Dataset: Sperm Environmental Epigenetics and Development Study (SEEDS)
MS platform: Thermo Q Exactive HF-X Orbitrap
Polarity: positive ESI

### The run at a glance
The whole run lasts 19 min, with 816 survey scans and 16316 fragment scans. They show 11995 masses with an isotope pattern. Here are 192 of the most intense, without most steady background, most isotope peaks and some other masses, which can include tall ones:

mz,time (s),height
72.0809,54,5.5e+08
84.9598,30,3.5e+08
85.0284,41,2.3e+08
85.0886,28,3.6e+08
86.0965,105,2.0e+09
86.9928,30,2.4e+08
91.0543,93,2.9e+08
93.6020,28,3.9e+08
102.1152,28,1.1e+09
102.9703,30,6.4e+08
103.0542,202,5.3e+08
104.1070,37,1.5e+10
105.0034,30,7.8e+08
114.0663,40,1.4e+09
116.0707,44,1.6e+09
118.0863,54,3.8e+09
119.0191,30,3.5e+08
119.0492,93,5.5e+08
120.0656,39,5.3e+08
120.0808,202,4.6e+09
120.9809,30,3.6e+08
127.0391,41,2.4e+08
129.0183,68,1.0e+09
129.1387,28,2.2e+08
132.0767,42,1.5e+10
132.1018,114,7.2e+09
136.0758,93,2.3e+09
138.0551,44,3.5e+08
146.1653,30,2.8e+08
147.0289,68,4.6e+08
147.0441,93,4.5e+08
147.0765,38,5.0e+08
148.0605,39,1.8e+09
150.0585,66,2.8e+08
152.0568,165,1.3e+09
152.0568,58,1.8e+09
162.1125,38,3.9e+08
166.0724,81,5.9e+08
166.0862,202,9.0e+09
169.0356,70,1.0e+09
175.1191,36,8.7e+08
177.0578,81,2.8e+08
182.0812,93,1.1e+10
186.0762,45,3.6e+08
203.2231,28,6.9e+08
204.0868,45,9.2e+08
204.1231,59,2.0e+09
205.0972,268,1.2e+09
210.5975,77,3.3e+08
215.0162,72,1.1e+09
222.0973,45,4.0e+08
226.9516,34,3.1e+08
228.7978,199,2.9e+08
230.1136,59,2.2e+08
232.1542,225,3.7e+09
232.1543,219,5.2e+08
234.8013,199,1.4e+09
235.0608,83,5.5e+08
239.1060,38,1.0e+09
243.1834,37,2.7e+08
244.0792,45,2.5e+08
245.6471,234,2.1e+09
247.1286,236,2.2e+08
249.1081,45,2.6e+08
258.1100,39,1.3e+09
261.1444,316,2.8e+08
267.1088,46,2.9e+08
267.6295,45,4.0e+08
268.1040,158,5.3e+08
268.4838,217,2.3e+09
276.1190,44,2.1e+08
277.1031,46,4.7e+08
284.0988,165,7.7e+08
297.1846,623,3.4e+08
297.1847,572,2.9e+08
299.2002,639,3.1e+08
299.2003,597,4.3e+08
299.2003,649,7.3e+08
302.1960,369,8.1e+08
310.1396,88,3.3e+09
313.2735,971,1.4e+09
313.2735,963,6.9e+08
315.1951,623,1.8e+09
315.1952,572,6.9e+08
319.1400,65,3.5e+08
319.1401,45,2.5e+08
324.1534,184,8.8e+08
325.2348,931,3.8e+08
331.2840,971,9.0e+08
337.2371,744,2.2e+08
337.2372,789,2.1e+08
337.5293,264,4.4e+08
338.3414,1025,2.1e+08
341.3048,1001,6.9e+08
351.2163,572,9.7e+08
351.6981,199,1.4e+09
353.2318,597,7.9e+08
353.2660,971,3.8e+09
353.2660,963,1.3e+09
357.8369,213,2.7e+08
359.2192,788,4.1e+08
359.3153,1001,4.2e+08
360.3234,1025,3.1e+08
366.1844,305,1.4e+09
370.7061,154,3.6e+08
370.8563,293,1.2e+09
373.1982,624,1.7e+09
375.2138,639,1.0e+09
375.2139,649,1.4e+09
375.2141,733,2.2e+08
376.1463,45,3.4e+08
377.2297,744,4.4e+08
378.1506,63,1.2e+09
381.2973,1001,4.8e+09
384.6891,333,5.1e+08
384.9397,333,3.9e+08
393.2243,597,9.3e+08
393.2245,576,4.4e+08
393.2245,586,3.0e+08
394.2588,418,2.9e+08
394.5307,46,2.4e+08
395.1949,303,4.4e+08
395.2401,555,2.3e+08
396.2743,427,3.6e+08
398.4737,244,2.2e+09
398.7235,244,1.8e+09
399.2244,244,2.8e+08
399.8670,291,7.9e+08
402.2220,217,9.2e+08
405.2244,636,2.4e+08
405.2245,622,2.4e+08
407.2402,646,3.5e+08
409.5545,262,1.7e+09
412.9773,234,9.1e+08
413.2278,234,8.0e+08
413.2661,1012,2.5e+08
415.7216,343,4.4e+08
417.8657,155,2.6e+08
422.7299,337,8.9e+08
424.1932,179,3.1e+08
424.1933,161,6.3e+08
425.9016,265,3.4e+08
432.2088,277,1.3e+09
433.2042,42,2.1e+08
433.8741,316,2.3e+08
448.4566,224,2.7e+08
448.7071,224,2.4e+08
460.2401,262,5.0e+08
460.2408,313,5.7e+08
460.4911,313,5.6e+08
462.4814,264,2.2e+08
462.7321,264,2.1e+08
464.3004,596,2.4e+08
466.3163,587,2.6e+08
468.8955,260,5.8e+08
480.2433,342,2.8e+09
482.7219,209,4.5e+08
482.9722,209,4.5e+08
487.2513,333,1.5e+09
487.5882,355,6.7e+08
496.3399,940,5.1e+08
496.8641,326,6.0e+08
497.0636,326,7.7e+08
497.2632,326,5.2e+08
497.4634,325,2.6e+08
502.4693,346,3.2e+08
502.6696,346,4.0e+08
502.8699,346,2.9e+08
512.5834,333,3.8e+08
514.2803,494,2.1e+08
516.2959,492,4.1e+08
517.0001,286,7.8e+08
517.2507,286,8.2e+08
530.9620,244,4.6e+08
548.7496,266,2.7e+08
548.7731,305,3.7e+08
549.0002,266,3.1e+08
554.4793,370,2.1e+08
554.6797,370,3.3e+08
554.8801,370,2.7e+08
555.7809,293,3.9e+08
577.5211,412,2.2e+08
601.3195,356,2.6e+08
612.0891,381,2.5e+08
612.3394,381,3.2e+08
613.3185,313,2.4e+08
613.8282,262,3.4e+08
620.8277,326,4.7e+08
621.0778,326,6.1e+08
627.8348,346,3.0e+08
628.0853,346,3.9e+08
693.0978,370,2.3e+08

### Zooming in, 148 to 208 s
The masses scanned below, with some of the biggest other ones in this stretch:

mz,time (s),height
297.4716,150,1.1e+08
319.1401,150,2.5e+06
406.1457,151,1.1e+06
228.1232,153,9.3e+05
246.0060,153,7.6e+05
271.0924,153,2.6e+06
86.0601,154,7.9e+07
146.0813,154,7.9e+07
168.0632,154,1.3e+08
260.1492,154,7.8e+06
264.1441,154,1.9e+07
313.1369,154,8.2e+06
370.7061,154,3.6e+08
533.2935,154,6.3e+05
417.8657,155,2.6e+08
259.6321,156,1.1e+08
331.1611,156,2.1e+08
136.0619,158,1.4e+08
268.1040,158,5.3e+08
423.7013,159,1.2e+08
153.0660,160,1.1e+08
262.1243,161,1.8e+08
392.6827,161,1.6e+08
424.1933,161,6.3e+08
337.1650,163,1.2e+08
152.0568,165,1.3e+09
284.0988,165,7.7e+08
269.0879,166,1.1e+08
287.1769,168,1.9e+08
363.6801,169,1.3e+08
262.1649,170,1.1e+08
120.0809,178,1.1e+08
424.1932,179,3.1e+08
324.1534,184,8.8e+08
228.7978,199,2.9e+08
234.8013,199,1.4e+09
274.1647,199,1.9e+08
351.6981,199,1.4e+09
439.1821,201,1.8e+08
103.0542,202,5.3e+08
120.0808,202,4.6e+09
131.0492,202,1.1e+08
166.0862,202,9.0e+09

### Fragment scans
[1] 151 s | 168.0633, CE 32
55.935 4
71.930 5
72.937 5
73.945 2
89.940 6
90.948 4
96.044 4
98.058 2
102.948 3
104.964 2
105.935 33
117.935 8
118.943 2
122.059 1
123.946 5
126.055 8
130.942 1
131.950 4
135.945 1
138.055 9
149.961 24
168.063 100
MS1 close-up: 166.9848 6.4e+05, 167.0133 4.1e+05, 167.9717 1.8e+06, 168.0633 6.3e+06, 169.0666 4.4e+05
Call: Composition C6H11NNaO3+; not identified further. This ion alone may not settle the call.

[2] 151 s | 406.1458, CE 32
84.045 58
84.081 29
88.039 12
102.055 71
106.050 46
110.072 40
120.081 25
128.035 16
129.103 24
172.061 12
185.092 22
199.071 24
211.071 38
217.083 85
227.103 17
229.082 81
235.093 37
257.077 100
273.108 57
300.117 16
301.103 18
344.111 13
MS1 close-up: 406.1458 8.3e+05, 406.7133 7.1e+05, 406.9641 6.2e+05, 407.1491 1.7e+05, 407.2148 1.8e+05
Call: Likely formula C15H23N3O10 ([M+H]+, ion C15H24N3O10+). Confidence 0.99. Likely class: Polypeptides.
Peaks: 84.045 C4H6NO+ | 84.081 C5H10N+ | 88.039 C3H6NO2+ | 102.055 C4H8NO2+ | 106.050 C3H8NO3+ | 110.072 C5H8N3+ | 120.081 C8H10N+ | 128.035 C5H6NO3+ | 129.103 C6H13N2O+ | 172.061 C7H10NO4+ | 185.092 C8H13N2O3+ | 199.071 C8H11N2O4+ | 211.071 C9H11N2O4+ | 217.083 C8H13N2O5+ | 227.103 C10H15N2O4+ | 229.082 C9H13N2O5+ | 235.093 C8H15N2O6+ | 257.077 C10H13N2O6+ | 273.108 C11H17N2O6+ | 301.103 C12H17N2O7+

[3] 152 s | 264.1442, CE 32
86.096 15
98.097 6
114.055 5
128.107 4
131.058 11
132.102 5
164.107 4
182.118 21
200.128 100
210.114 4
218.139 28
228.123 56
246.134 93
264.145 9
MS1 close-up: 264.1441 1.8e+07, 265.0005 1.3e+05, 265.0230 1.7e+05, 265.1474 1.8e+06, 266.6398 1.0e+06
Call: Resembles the [M+H]+ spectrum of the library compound (CC(C)CC(NC(C=O)C(O)C(O)C(O)CO)C(=O)O, m/z 294.1547); the precursor differs by -CH2O. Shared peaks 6, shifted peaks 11. Formula C11H21NO6, [M+H]+. Treat the relationship as a lead only.
Peaks: 86.096 C5H12N+ | 98.097 C6H12N+ | 114.055 C5H8NO2+ | 128.107 C7H14NO+ | 132.102 C6H14NO2+ | 164.107 C10H14NO+ | 182.118 C10H16NO2+ | 200.128 C10H18NO3+ | 218.139 C10H20NO4+ | 228.123 C11H18NO4+ | 246.134 C11H20NO5+ | 264.145 precursor

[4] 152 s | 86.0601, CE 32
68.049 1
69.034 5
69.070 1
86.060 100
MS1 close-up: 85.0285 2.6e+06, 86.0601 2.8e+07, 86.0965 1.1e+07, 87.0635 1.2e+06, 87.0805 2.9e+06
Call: [M+H]+ of C4H7NO; a weak lead is 2-Pyrrolidinone, OC1=NCCC1 or something close to it. Confidence 0.65.
Possible structures (probability): 2-Pyrrolidinone, OC1=NCCC1 as [M+H]+: 33% | gamma-Aminobutyric acid, NCCCC(=O)O as [M+H-H2O]+: 5% | not listed: 62%
Peaks: 68.049 C4H6N+ | 69.034 C4H5O+ | 86.060 precursor

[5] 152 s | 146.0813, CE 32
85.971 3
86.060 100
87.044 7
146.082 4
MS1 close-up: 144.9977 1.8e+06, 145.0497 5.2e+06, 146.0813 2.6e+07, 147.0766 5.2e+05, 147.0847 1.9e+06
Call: Appears at about the same time as scan 1, and together they fit one molecule, C6H11NO3, as [M+Na]+ there and [M+H]+ here. That would make the ion C6H12NO3+.
Possible structures for C6H11NO3 [M+H]+ (probability): 4-acetamidobutanoate, CC(=O)NCCCC(=O)O: 14% | Methyl aminolevulinate, COC(=O)CCC(=O)CN: 6% | not listed: 80%
Peaks: 86.060 C4H8NO+ | 87.044 C4H7O2+ | 146.082 precursor

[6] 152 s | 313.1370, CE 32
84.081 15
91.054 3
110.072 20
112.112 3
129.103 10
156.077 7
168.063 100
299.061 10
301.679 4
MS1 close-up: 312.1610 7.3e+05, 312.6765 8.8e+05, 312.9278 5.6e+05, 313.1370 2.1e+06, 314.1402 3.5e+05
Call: Appears at about the same time as scan 1, and the two masses fit one molecule, C6H11NO3, as [M+Na]+ there and [2M+Na]+ here. So this ion is probably C12H22N2NaO6+.
Peaks: 84.081 C5H10N+ | 129.103 C6H13N2O+ | 168.063 C6H11NNaO3+

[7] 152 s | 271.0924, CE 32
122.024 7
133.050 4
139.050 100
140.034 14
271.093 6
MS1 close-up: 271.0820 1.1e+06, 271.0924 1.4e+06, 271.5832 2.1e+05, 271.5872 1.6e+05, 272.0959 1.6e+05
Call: Likely formula C11H14N2O6 ([M+H]+, ion C11H15N2O6+). Confidence 0.86. The spectrum may be mixed.
Possible structures for C11H14N2O6 [M+H]+ (probability): 1 Beta-ribofuranosylpyridin-4-one 3-carboxamide, NC(=O)c1cn(C2OC(CO)C(O)C2O)ccc1=O: 7% | NC(=O)c1cccn(C2OC(CO)C(O)C2O)c1=O: 6% | not listed: 87%
Peaks: 122.024 C6H4NO2+ | 139.050 C6H7N2O2+ | 140.034 C6H6NO3+ | 271.093 precursor

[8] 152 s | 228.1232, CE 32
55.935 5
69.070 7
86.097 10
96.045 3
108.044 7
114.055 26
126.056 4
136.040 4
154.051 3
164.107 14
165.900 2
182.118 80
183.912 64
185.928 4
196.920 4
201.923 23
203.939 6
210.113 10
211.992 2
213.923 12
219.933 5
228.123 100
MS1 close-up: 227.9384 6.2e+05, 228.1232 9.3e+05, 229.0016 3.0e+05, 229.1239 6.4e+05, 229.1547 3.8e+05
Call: Comes out with scan 3, and the two masses fit one molecule, C11H21NO6, as [M+H]+ there and [M+H-2H2O]+ here. Going by this scan only: Mass differences fit H2O to 210.113, CH2O2 to 182.118, CH2O2 + H2O to 164.107. Low-mass fragments fit 164.107 C10H14NO+, 126.056 C6H8NO2+, 114.055 C5H8NO2+, 108.044 C6H6NO+, 86.097 C5H12N+, 69.070 C5H9+.

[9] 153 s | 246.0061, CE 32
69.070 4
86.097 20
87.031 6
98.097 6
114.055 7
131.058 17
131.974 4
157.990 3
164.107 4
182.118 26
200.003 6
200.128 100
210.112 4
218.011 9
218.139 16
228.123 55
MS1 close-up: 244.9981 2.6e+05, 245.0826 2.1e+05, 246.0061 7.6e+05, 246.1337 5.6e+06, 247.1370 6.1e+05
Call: No annotation. The spectrum may be mixed.

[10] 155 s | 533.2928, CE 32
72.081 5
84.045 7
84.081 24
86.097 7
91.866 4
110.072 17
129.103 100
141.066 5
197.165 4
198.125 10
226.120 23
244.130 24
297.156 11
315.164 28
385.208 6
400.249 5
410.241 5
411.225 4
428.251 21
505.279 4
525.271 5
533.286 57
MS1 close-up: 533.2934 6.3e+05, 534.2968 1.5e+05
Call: Low-mass fragments fit 141.066 C6H9N2O2+, 129.103 C6H13N2O+, 110.072 C5H8N3+, 86.097 C5H12N+, 84.081 C5H10N+, 84.045 C4H6NO+. Often a marker: 110.072 (histidine immonium), 84.081 (lysine or pipecolate immonium); isomers are possible. Candidate ion formulas, none certain: C22H41N6O9+ 0.15.

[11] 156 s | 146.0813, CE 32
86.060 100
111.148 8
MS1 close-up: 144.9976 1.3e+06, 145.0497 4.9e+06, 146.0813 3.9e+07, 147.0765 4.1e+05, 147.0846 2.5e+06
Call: Comes out with scan 1, and the two masses fit one molecule, C6H11NO3, as [M+Na]+ there and [M+H]+ here. The ion is then C6H12NO3+.
Possible structures for C6H11NO3 [M+H]+ (probability): 4-acetamidobutanoate, CC(=O)NCCCC(=O)O: 13% | Methyl aminolevulinate, COC(=O)CCC(=O)CN: 5% | not listed: 82%
Peaks: 86.060 C4H8NO+

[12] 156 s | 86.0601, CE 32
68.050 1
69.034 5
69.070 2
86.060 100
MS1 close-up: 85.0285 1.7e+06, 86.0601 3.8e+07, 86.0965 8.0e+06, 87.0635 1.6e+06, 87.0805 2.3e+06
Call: Likely formula C4H7NO ([M+H]+, ion C4H8NO+). Confidence 0.88.
Possible structures (probability): 2-Pyrrolidinone, OC1=NCCC1 as [M+H]+: 27% | gamma-Aminobutyric acid, NCCCC(=O)O as [M+H-H2O]+: 3% | not listed: 70%
Peaks: 68.050 C4H6N+ | 69.034 C4H5O+ | 86.060 precursor

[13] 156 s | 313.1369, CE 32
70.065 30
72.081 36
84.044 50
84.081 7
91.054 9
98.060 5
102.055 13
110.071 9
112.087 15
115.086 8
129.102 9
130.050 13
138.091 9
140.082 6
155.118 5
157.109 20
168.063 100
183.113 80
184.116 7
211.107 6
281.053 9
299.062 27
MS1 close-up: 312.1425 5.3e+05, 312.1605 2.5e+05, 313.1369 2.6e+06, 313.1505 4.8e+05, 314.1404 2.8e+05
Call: Appears at about the same time as scan 1, and together they fit one molecule, C6H11NO3, as [M+Na]+ there and [2M+Na]+ here. That would make the ion C12H22N2NaO6+.
Peaks: 70.065 C4H8N+ | 72.081 C4H10N+ | 84.044 C4H6NO+ | 84.081 C5H10N+ | 91.054 C7H7+ | 98.060 C5H8NO+ | 102.055 C4H8NO2+ | 115.086 C5H11N2O+ | 129.102 C6H13N2O+ | 130.050 C5H8NO3+ | 138.091 C8H12NO+ | 155.118 C8H15N2O+ | 168.063 C6H11NNaO3+ | 183.113 C9H15N2O2+ | 211.107 C10H15N2O3+

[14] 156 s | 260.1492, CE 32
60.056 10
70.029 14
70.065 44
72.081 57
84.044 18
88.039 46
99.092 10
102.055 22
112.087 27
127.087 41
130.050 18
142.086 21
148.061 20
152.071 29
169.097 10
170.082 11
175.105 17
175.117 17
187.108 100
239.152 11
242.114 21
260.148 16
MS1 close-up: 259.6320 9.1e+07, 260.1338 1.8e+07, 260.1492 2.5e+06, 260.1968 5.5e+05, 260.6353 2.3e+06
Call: Composition C12H22NO5+; not identified further. This scan alone may not settle the call. The spectrum may be mixed.

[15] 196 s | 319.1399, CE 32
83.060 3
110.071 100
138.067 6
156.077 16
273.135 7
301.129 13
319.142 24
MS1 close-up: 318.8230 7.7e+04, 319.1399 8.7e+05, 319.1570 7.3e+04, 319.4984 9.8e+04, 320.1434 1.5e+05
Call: [M+H]+ of C15H18N4O4; a weak lead is histidyltyrosine, NC(Cc1cnc[nH]1)C(=O)NC(Cc1ccc(O)cc1)C(=O)O or something close to it. Confidence 0.52. Likely class: Carboxylic acids and derivatives.
Possible structures for C15H18N4O4 [M+H]+ (probability): histidyltyrosine, NC(Cc1cnc[nH]1)C(=O)NC(Cc1ccc(O)cc1)C(=O)O: 35% | not listed: 65%
Peaks: 110.071 C5H8N3+ | 138.067 C6H8N3O+ | 156.077 C6H10N3O2+ | 273.135 C14H17N4O2+ | 301.129 C15H17N4O3+ | 319.142 precursor

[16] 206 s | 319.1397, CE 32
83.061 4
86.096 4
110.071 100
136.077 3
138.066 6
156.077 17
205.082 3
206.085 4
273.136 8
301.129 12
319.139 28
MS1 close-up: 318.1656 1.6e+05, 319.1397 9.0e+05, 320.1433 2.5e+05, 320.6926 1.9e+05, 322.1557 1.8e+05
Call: [M+H]+ of C15H18N4O4; a weak lead is histidyltyrosine, NC(Cc1cnc[nH]1)C(=O)NC(Cc1ccc(O)cc1)C(=O)O or something close to it. Confidence 0.52. Likely class: Carboxylic acids and derivatives.
Possible structures for C15H18N4O4 [M+H]+ (probability): histidyltyrosine, NC(Cc1cnc[nH]1)C(=O)NC(Cc1ccc(O)cc1)C(=O)O: 35% | not listed: 65%
Peaks: 110.071 C5H8N3+ | 138.066 C6H8N3O+ | 156.077 C6H10N3O2+ | 301.129 C15H17N4O3+ | 319.139 precursor

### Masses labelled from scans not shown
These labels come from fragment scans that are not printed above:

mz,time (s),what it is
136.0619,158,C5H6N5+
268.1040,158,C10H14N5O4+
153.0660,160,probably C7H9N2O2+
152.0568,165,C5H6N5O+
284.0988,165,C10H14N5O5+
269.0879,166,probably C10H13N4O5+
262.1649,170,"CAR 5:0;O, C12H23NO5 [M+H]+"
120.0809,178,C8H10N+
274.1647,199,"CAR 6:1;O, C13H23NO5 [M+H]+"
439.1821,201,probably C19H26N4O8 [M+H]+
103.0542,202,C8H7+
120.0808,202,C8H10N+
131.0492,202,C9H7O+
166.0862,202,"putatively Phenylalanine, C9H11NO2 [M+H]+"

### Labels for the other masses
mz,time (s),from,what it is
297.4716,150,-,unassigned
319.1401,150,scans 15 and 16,"tentatively histidyltyrosine or an isomer, C15H18N4O4 [M+H]+"
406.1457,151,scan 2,probably C15H23N3O10 [M+H]+
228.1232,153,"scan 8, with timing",probably [M+H-2H2O]+ of the molecule that gives 264.1441 (C11H21NO6)
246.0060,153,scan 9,unassigned
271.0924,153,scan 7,probably C11H14N2O6 [M+H]+ (the spectrum may be mixed)
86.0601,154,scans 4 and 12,"tentatively 2-Pyrrolidinone or an isomer, C4H7NO [M+H]+"
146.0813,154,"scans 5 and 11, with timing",probably [M+H]+ of the molecule that gives 168.0632 (C6H11NO3)
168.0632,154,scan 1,"probably C6H11NNaO3+, which with 146.0813 and 313.1369 fits [M+Na]+ of C6H11NO3"
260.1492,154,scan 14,probably C12H22NO5+ (the spectrum may be mixed)
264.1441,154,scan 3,probably C11H21NO6 [M+H]+
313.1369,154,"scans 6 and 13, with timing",probably [2M+Na]+ of the molecule that gives 168.0632 (C6H11NO3)
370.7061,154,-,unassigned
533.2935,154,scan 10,unassigned
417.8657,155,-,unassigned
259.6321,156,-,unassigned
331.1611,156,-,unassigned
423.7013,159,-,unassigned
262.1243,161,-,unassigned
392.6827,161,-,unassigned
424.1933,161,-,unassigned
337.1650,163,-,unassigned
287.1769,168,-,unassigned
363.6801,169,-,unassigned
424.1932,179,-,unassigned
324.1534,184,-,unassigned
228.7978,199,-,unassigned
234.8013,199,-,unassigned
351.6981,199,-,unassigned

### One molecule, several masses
- At 154 s, 2 masses probably come from one molecule, C11H21NO6: 264.1441 [M+H]+ and 228.1232 [M+H-2H2O]+.
- At 154 s, 3 masses probably come from one molecule, C6H11NO3: 168.0632 [M+Na]+, 146.0813 [M+H]+ and 313.1369 [2M+Na]+.